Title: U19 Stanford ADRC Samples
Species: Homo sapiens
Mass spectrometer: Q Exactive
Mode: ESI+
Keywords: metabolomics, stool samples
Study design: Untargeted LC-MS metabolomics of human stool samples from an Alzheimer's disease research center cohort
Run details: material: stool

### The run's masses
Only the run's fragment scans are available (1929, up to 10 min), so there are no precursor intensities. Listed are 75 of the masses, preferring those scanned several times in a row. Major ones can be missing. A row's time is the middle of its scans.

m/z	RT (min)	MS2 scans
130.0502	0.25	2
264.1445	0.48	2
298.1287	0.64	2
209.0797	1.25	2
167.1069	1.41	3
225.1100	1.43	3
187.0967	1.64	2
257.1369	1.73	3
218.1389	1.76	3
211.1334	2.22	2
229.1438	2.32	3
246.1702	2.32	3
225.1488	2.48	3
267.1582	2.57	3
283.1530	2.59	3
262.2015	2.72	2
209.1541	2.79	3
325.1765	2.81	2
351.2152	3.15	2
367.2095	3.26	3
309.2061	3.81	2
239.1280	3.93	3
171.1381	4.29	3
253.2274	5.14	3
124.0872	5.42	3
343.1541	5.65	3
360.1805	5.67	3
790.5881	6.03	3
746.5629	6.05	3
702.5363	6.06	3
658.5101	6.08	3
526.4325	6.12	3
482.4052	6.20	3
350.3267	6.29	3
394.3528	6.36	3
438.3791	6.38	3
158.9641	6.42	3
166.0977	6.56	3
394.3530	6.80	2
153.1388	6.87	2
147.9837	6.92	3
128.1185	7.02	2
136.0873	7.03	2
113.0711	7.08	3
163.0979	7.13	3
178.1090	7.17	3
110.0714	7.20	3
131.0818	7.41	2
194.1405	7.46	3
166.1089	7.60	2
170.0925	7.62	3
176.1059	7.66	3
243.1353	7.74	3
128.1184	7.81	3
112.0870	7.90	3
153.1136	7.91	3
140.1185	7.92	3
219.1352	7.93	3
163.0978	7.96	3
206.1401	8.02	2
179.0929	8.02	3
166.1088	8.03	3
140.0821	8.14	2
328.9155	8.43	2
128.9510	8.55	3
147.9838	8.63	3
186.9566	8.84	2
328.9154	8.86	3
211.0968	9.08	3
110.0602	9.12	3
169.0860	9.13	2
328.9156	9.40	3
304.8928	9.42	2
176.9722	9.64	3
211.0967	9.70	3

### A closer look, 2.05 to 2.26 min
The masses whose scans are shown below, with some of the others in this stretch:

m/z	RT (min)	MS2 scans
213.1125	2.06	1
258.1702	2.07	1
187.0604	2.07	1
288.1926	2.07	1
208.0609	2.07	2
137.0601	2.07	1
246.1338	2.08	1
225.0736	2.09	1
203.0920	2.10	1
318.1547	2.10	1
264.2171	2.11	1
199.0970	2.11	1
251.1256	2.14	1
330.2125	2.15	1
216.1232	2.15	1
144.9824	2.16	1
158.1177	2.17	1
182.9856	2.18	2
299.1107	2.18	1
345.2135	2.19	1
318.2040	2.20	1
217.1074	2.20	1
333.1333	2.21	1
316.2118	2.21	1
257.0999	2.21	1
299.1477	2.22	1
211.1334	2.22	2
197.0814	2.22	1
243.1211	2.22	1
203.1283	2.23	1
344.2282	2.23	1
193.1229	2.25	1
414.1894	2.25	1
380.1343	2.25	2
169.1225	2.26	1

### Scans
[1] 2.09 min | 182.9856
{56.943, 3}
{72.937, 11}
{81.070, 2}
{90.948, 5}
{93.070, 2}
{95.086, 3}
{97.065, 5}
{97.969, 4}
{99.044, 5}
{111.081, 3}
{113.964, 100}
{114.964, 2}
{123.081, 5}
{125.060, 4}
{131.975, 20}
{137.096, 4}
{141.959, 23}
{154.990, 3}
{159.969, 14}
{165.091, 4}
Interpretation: Reads as inorganic or metal-containing ion. Estimated probability 0.80.

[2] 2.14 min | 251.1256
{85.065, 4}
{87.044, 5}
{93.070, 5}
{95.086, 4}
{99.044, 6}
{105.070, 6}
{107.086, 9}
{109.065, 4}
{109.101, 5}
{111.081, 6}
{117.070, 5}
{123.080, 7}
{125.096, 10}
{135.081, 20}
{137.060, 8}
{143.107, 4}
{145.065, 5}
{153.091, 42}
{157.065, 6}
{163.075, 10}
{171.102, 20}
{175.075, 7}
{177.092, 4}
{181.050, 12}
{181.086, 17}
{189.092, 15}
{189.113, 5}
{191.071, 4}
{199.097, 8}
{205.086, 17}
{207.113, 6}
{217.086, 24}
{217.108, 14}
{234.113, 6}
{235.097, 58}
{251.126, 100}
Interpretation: Ion formula probably C12H20NaO4+. Estimated probability 0.78.
Peak formulas, by exact mass:
85.065 C5H9O+ (loss of C7H11NaO3)
87.044 C4H7O2+ (loss of C8H13NaO2)
93.070 C7H9+ (loss of C5H11NaO4)
95.086 C7H11+ (loss of C5H9NaO4)
99.044 C5H7O2+ (loss of C7H13NaO2)
105.070 C8H9+
107.086 C8H11+ (loss of C4H9NaO4)
109.065 C7H9O+ (loss of C5H11NaO3)
109.101 C8H13+ (loss of C4H7NaO4)
111.081 C7H11O+ (loss of C5H9NaO3)
117.070 C9H9+
123.080 C8H11O+ (loss of C4H9NaO3)
125.096 C8H13O+ (loss of C4H7NaO3)
135.081 C9H11O+
137.060 C8H9O2+
143.107 C8H15O2+ (loss of C4H5NaO2)
145.065 C10H9O+
153.091 C9H13O2+ (loss of C3H7NaO2)
163.075 C10H11O2+
171.102 C9H15O3+ (loss of C3H5NaO)
177.092 C11H13O2+
181.086 C10H13O3+
189.113 C9H17O4+ (loss of C3H3Na)
199.097 C10H15O4+ (loss of C2H5Na)
251.126 precursor

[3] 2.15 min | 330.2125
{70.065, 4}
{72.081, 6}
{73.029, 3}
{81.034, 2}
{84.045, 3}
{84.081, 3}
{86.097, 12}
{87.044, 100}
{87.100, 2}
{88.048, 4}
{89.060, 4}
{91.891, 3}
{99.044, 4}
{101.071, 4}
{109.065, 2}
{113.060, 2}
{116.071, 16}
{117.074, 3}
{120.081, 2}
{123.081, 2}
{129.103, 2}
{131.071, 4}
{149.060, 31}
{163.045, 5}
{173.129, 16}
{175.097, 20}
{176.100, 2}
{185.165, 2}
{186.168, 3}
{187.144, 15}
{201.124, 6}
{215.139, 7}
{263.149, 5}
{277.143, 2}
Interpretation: Low-mass fragments fit 173.129 C8H17N2O2+, 116.071 C5H10NO2+, 87.044 C4H7O2+, 86.097 C5H12N+, 72.081 C4H10N+.

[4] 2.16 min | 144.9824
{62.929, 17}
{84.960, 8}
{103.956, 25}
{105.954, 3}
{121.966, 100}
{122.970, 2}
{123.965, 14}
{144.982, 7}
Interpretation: Reads as inorganic or metal-containing ion. Estimated probability 0.80.

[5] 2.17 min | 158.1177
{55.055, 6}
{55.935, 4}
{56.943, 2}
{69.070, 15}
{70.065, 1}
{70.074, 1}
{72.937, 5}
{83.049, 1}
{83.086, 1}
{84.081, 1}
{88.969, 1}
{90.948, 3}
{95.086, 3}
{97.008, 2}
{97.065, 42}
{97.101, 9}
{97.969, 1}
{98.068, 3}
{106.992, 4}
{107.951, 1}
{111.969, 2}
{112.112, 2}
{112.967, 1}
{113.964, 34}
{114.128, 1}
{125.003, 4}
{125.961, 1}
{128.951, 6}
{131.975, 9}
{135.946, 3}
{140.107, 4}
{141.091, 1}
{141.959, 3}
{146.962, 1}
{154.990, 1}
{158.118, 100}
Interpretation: The ion is C8H16NO2+. Estimated probability 0.96.
Peak formulas, by exact mass:
55.055 C4H7+ (loss of C4H9NO2)
69.070 C5H9+ (loss of C3H7NO2)
95.086 C7H11+ (loss of CH5NO2)
97.065 C6H9O+ (loss of C2H7NO)
97.101 C7H13+ (loss of CH3NO2)
112.112 C7H14N+ (loss of CH2O2)
140.107 C8H14NO+ (loss of H2O)
158.118 precursor

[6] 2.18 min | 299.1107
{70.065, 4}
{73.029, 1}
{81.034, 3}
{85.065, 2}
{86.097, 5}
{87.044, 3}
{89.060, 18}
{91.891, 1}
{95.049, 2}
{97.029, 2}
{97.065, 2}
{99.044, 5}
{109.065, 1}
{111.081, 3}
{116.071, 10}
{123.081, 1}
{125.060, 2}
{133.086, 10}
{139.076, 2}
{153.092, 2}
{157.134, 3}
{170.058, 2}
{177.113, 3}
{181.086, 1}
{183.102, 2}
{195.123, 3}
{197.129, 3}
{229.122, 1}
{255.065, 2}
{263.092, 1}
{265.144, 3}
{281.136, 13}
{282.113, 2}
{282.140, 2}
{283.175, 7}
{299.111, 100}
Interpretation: Low-mass fragments fit 139.076 C8H11O2+, 133.086 C6H13O3+, 125.060 C7H9O2+, 123.081 C8H11O+, 116.071 C5H10NO2+, 111.081 C7H11O+, 109.065 C7H9O+, 99.044 C5H7O2+, 97.065 C6H9O+, 97.029 C5H5O2+, 95.049 C6H7O+, 89.060 C4H9O2+, 87.044 C4H7O2+, 86.097 C5H12N+, 85.065 C5H9O+, 81.034 C5H5O+, 73.029 C3H5O2+, 70.065 C4H8N+. Often a marker: 133.086 (polyethylene glycol unit), 89.060 (polyethylene glycol unit), 86.097 (leucine or isoleucine immonium); isomers are possible.

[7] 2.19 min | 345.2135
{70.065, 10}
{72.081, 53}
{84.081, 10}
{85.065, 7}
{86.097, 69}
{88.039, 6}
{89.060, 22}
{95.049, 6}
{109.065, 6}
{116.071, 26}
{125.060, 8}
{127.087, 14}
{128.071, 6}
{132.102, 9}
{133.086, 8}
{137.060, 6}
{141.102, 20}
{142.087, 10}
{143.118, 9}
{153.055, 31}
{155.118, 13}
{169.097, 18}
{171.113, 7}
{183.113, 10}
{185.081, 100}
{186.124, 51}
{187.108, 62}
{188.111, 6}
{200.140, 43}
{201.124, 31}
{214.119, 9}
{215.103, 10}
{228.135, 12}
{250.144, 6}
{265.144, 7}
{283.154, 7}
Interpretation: Likely formula C15H28N4O5 ([M+H]+, ion C15H29N4O5+). Estimated probability 0.91.
Peak formulas, by exact mass:
70.065 C4H8N+
72.081 C4H10N+
84.081 C5H10N+
85.065 C5H9O+
86.097 C5H12N+
88.039 C3H6NO2+
89.060 C4H9O2+
95.049 C6H7O+
109.065 C7H9O+
116.071 C5H10NO2+
125.060 C7H9O2+
127.087 C6H11N2O+
128.071 C6H10NO2+
132.102 C6H14NO2+
133.086 C6H13O3+
137.060 C8H9O2+
141.102 C7H13N2O+
142.087 C7H12NO2+
143.118 C7H15N2O+
153.055 C8H9O3+ (loss of C7H20N4O2)
155.118 C8H15N2O+ (loss of C7H14N2O4)
169.097 C8H13N2O2+ (loss of C7H16N2O3)
171.113 C8H15N2O2+ (loss of C7H14N2O3)
183.113 C9H15N2O2+ (loss of C6H14N2O3)
185.081 C9H13O4+ (loss of C6H16N4O)
186.124 C8H16N3O2+ (loss of C7H13NO3)
187.108 C8H15N2O3+ (loss of C7H14N2O2)
200.140 C9H18N3O2+ (loss of C6H11NO3)
201.124 C9H17N2O3+ (loss of C6H12N2O2)
214.119 C9H16N3O3+ (loss of C6H13NO2)
215.103 C9H15N2O4+ (loss of C6H14N2O)
228.135 C10H18N3O3+ (loss of C5H11NO2)
250.144 C14H20NO3+

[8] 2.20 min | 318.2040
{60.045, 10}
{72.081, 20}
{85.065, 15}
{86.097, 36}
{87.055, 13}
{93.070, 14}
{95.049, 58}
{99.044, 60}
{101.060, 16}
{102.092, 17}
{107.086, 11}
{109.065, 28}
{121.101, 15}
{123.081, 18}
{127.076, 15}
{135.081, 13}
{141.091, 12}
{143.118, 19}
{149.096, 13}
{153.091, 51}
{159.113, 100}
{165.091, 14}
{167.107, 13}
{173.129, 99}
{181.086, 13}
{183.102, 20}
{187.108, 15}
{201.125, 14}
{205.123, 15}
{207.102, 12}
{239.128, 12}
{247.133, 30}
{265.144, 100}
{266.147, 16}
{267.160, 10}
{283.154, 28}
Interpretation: Likely formula C14H27N3O5 ([M+H]+, ion C14H28N3O5+). A better scan would help confirm this. Estimated probability 0.72.
Peak formulas, by exact mass:
60.045 C2H6NO+
72.081 C4H10N+
85.065 C5H9O+
86.097 C5H12N+
87.055 C3H7N2O+
93.070 C7H9+
95.049 C6H7O+
99.044 C5H7O2+
101.060 C5H9O2+
102.092 C5H12NO+
107.086 C8H11+
109.065 C7H9O+
121.101 C9H13+ (loss of C5H15N3O5)
123.081 C8H11O+ (loss of C6H17N3O4)
127.076 C7H11O2+ (loss of C7H17N3O3)
135.081 C9H11O+
141.091 C8H13O2+ (loss of C6H15N3O3)
143.118 C7H15N2O+ (loss of C7H13NO4)
149.096 C10H13O+
153.091 C9H13O2+ (loss of C5H15N3O3)
159.113 C7H15N2O2+ (loss of C7H13NO3)
165.091 C10H13O2+
167.107 C10H15O2+ (loss of C4H13N3O3)
173.129 C8H17N2O2+ (loss of C6H11NO3)
183.102 C10H15O3+ (loss of C4H13N3O2)
187.108 C8H15N2O3+ (loss of C6H13NO2)
205.123 C13H17O2+
207.102 C12H15O3+
239.128 C13H19O4+

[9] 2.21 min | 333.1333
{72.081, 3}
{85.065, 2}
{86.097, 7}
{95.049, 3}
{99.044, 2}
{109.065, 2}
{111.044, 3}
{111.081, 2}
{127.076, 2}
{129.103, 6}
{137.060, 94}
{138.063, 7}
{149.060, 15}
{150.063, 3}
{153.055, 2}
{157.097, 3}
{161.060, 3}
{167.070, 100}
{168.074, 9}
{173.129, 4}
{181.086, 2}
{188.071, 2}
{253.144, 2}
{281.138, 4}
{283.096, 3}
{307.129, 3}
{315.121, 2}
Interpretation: The ion is C18H21O6+. Estimated probability 1.00.
Peak formulas, by exact mass:
137.060 C8H9O2+ (loss of C10H12O4)
149.060 C9H9O2+ (loss of C9H12O4)
167.070 C9H11O3+ (loss of C9H10O3)

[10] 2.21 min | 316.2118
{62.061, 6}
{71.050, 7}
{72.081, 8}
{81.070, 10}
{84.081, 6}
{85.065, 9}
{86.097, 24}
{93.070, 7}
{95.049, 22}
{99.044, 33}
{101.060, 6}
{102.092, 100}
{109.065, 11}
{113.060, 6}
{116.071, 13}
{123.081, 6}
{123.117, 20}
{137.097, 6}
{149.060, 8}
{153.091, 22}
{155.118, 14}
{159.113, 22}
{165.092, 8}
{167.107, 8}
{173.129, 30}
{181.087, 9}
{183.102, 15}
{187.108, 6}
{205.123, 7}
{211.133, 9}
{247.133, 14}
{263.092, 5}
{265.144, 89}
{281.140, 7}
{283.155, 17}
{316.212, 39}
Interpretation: Likely formula C16H29NO5 ([M+H]+, ion C16H30NO5+). A better scan would help confirm this. Estimated probability 0.73.
Peak formulas, by exact mass:
62.061 C2H8NO+
71.050 C4H7O+
72.081 C4H10N+
81.070 C6H9+
84.081 C5H10N+
85.065 C5H9O+
86.097 C5H12N+
93.070 C7H9+
95.049 C6H7O+
99.044 C5H7O2+
101.060 C5H9O2+
102.092 C5H12NO+
109.065 C7H9O+
113.060 C6H9O2+
116.071 C5H10NO2+
123.081 C8H11O+ (loss of C8H19NO4)
123.117 C9H15+ (loss of C7H15NO5)
137.097 C9H13O+ (loss of C7H17NO4)
149.060 C9H9O2+
153.091 C9H13O2+ (loss of C7H17NO3)
165.092 C10H13O2+
167.107 C10H15O2+ (loss of C6H15NO3)
183.102 C10H15O3+ (loss of C6H15NO2)
205.123 C13H17O2+
211.133 C12H19O3+ (loss of C4H11NO2)
316.212 precursor
Ranked candidates for C16H29NO5 [M+H]+:
COC(=O)CCC(=O)OCCN1C(C)(C)CC(O)CC1(C)C, p=11%
none of these, p=89%

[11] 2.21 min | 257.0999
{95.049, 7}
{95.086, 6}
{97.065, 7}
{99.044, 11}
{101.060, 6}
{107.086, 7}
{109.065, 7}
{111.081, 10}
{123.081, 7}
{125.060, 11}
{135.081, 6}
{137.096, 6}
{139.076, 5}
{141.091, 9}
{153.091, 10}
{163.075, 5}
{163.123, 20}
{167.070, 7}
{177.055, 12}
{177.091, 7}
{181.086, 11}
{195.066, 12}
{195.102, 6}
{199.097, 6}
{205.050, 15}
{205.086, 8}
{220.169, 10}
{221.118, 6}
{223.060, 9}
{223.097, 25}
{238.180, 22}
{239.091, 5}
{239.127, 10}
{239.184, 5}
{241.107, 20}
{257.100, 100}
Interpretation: The ion is C10H18NaO6+. This ion alone may not settle the call.

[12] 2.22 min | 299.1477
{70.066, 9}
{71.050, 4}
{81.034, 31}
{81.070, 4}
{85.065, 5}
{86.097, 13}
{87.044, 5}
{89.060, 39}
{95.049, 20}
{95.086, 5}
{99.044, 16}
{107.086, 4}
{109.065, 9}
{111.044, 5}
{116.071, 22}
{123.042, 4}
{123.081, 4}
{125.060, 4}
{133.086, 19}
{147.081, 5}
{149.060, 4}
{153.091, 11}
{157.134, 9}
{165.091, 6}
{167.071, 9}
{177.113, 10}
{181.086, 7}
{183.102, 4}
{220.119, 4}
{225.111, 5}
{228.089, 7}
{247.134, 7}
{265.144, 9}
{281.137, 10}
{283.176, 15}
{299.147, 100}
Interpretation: Mass differences fit H2O to 281.137. Low-mass fragments fit 157.134 C8H17N2O+, 133.086 C6H13O3+, 125.060 C7H9O2+, 123.081 C8H11O+, 116.071 C5H10NO2+, 111.044 C6H7O2+, 109.065 C7H9O+, 107.086 C8H11+, 99.044 C5H7O2+, 95.086 C7H11+, 95.049 C6H7O+, 89.060 C4H9O2+, 87.044 C4H7O2+, 86.097 C5H12N+, 85.065 C5H9O+, 81.070 C6H9+, 81.034 C5H5O+, 71.050 C4H7O+, 70.066 C4H8N+. Often a marker: 133.086 (polyethylene glycol unit), 89.060 (polyethylene glycol unit), 86.097 (leucine or isoleucine immonium); isomers are possible. Ranked ion formulas (unconfirmed): C11H19N6O4+, score 0.38.

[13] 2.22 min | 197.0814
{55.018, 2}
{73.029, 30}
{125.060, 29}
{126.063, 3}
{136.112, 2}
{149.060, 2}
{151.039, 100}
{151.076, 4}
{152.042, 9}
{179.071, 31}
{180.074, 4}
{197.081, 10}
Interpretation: [M+H]+ of C10H12O4; best candidate, uncertain: beta-Hydroxypropiovanillone, COc1cc(C(=O)CCO)ccc1O. Estimated probability 0.57.
Peak formulas, by exact mass:
73.029 C3H5O2+ (loss of C7H8O2)
125.060 C7H9O2+ (loss of C3H4O2)
151.039 C8H7O3+ (loss of C2H6O)
151.076 C9H11O2+ (loss of CH2O2)
179.071 C10H11O3+ (loss of H2O)
197.081 precursor
Ranked candidates for C10H12O4 [M+H]+:
beta-Hydroxypropiovanillone, COc1cc(C(=O)CCO)ccc1O, p=57%
3-hydroxy-1-(3-hydroxy-4-methoxyphenyl)propan-1-one, COc1ccc(C(=O)CCO)cc1O, p=3%
none of these, p=40%

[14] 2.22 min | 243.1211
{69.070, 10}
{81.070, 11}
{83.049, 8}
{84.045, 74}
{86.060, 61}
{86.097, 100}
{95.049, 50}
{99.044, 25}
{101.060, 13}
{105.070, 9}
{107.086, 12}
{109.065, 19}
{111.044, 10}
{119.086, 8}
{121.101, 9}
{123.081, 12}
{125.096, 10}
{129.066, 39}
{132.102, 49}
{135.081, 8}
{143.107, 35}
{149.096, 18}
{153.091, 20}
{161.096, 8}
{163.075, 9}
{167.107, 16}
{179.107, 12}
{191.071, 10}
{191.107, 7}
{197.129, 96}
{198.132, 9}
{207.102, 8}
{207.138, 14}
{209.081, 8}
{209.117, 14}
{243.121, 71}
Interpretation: Low-mass fragments fit 149.096 C10H13O+, 143.107 C8H15O2+, 135.081 C9H11O+, 132.102 C6H14NO2+, 125.096 C8H13O+, 123.081 C8H11O+, 121.101 C9H13+, 119.086 C9H11+, 111.044 C6H7O2+, 109.065 C7H9O+, 107.086 C8H11+, 105.070 C8H9+, 101.060 C5H9O2+, 99.044 C5H7O2+, 95.049 C6H7O+, 86.097 C5H12N+, 86.060 C4H8NO+, 84.045 C4H6NO+, 83.049 C5H7O+, 81.070 C6H9+, 69.070 C5H9+. Often a marker: 86.097 (leucine or isoleucine immonium), 84.045 (glutamate or glutamine fragment); isomers are possible.

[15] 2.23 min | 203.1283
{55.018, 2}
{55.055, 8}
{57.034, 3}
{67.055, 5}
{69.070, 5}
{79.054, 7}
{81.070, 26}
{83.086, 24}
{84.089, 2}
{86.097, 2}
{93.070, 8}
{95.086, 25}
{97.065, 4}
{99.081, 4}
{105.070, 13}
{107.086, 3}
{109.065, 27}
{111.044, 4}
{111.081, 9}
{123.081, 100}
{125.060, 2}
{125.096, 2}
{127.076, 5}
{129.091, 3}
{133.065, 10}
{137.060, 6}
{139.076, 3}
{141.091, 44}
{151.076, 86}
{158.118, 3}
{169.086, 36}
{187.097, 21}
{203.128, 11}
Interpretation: The ion is C10H19O4+. Estimated probability 0.98.
Peak formulas, by exact mass:
55.055 C4H7+ (loss of C6H12O4)
67.055 C5H7+ (loss of C5H12O4)
69.070 C5H9+ (loss of C5H10O4)
79.054 C6H7+
81.070 C6H9+ (loss of C4H10O4)
83.086 C6H11+ (loss of C4H8O4)
93.070 C7H9+
95.086 C7H11+ (loss of C3H8O4)
97.065 C6H9O+ (loss of C4H10O3)
99.081 C6H11O+ (loss of C4H8O3)
105.070 C8H9+
109.065 C7H9O+
111.081 C7H11O+ (loss of C3H8O3)
123.081 C8H11O+
127.076 C7H11O2+ (loss of C3H8O2)
133.065 C9H9O+
137.060 C8H9O2+
141.091 C8H13O2+ (loss of C2H6O2)
151.076 C9H11O2+
169.086 C9H13O3+
187.097 C9H15O4+ (loss of CH4)
203.128 precursor

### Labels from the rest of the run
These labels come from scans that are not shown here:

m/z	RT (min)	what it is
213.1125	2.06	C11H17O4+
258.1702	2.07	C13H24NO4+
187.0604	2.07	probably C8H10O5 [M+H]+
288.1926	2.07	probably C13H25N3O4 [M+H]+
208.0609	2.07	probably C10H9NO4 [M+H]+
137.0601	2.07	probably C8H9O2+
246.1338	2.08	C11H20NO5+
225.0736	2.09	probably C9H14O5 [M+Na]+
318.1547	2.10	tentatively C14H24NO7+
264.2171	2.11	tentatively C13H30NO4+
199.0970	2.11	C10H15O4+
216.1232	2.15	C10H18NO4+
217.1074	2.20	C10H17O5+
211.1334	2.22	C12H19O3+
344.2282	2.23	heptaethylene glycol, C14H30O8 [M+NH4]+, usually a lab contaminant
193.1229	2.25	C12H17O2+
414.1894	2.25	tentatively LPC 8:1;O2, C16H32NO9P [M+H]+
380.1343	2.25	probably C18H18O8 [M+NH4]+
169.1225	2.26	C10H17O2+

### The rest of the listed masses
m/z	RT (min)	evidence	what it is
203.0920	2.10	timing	probably [M+H]+ of the molecule that gives 225.0736 (C9H14O5)
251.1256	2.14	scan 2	tentatively C12H20NaO4+
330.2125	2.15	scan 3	not assigned
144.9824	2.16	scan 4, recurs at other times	probably an inorganic or metal-containing ion (perhaps background, or a peak's tail)
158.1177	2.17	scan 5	C8H16NO2+
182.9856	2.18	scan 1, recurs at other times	probably an inorganic or metal-containing ion (perhaps background, or a peak's tail)
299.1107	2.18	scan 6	not assigned
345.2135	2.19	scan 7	probably C15H28N4O5 [M+H]+
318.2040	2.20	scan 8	probably C14H27N3O5 [M+H]+
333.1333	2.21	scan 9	C18H21O6+
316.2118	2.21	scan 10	probably C16H29NO5 [M+H]+
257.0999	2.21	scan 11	probably C10H18NaO6+
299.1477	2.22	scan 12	not assigned
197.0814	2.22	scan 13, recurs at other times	tentatively beta-Hydroxypropiovanillone, C10H12O4 [M+H]+ (perhaps background, or a peak's tail)
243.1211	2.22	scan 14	not assigned
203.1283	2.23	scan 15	C10H19O4+

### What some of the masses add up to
- At 2.09 min, 2 masses probably come from one molecule, C9H14O5: 225.0736 [M+Na]+ and 203.0920 [M+H]+.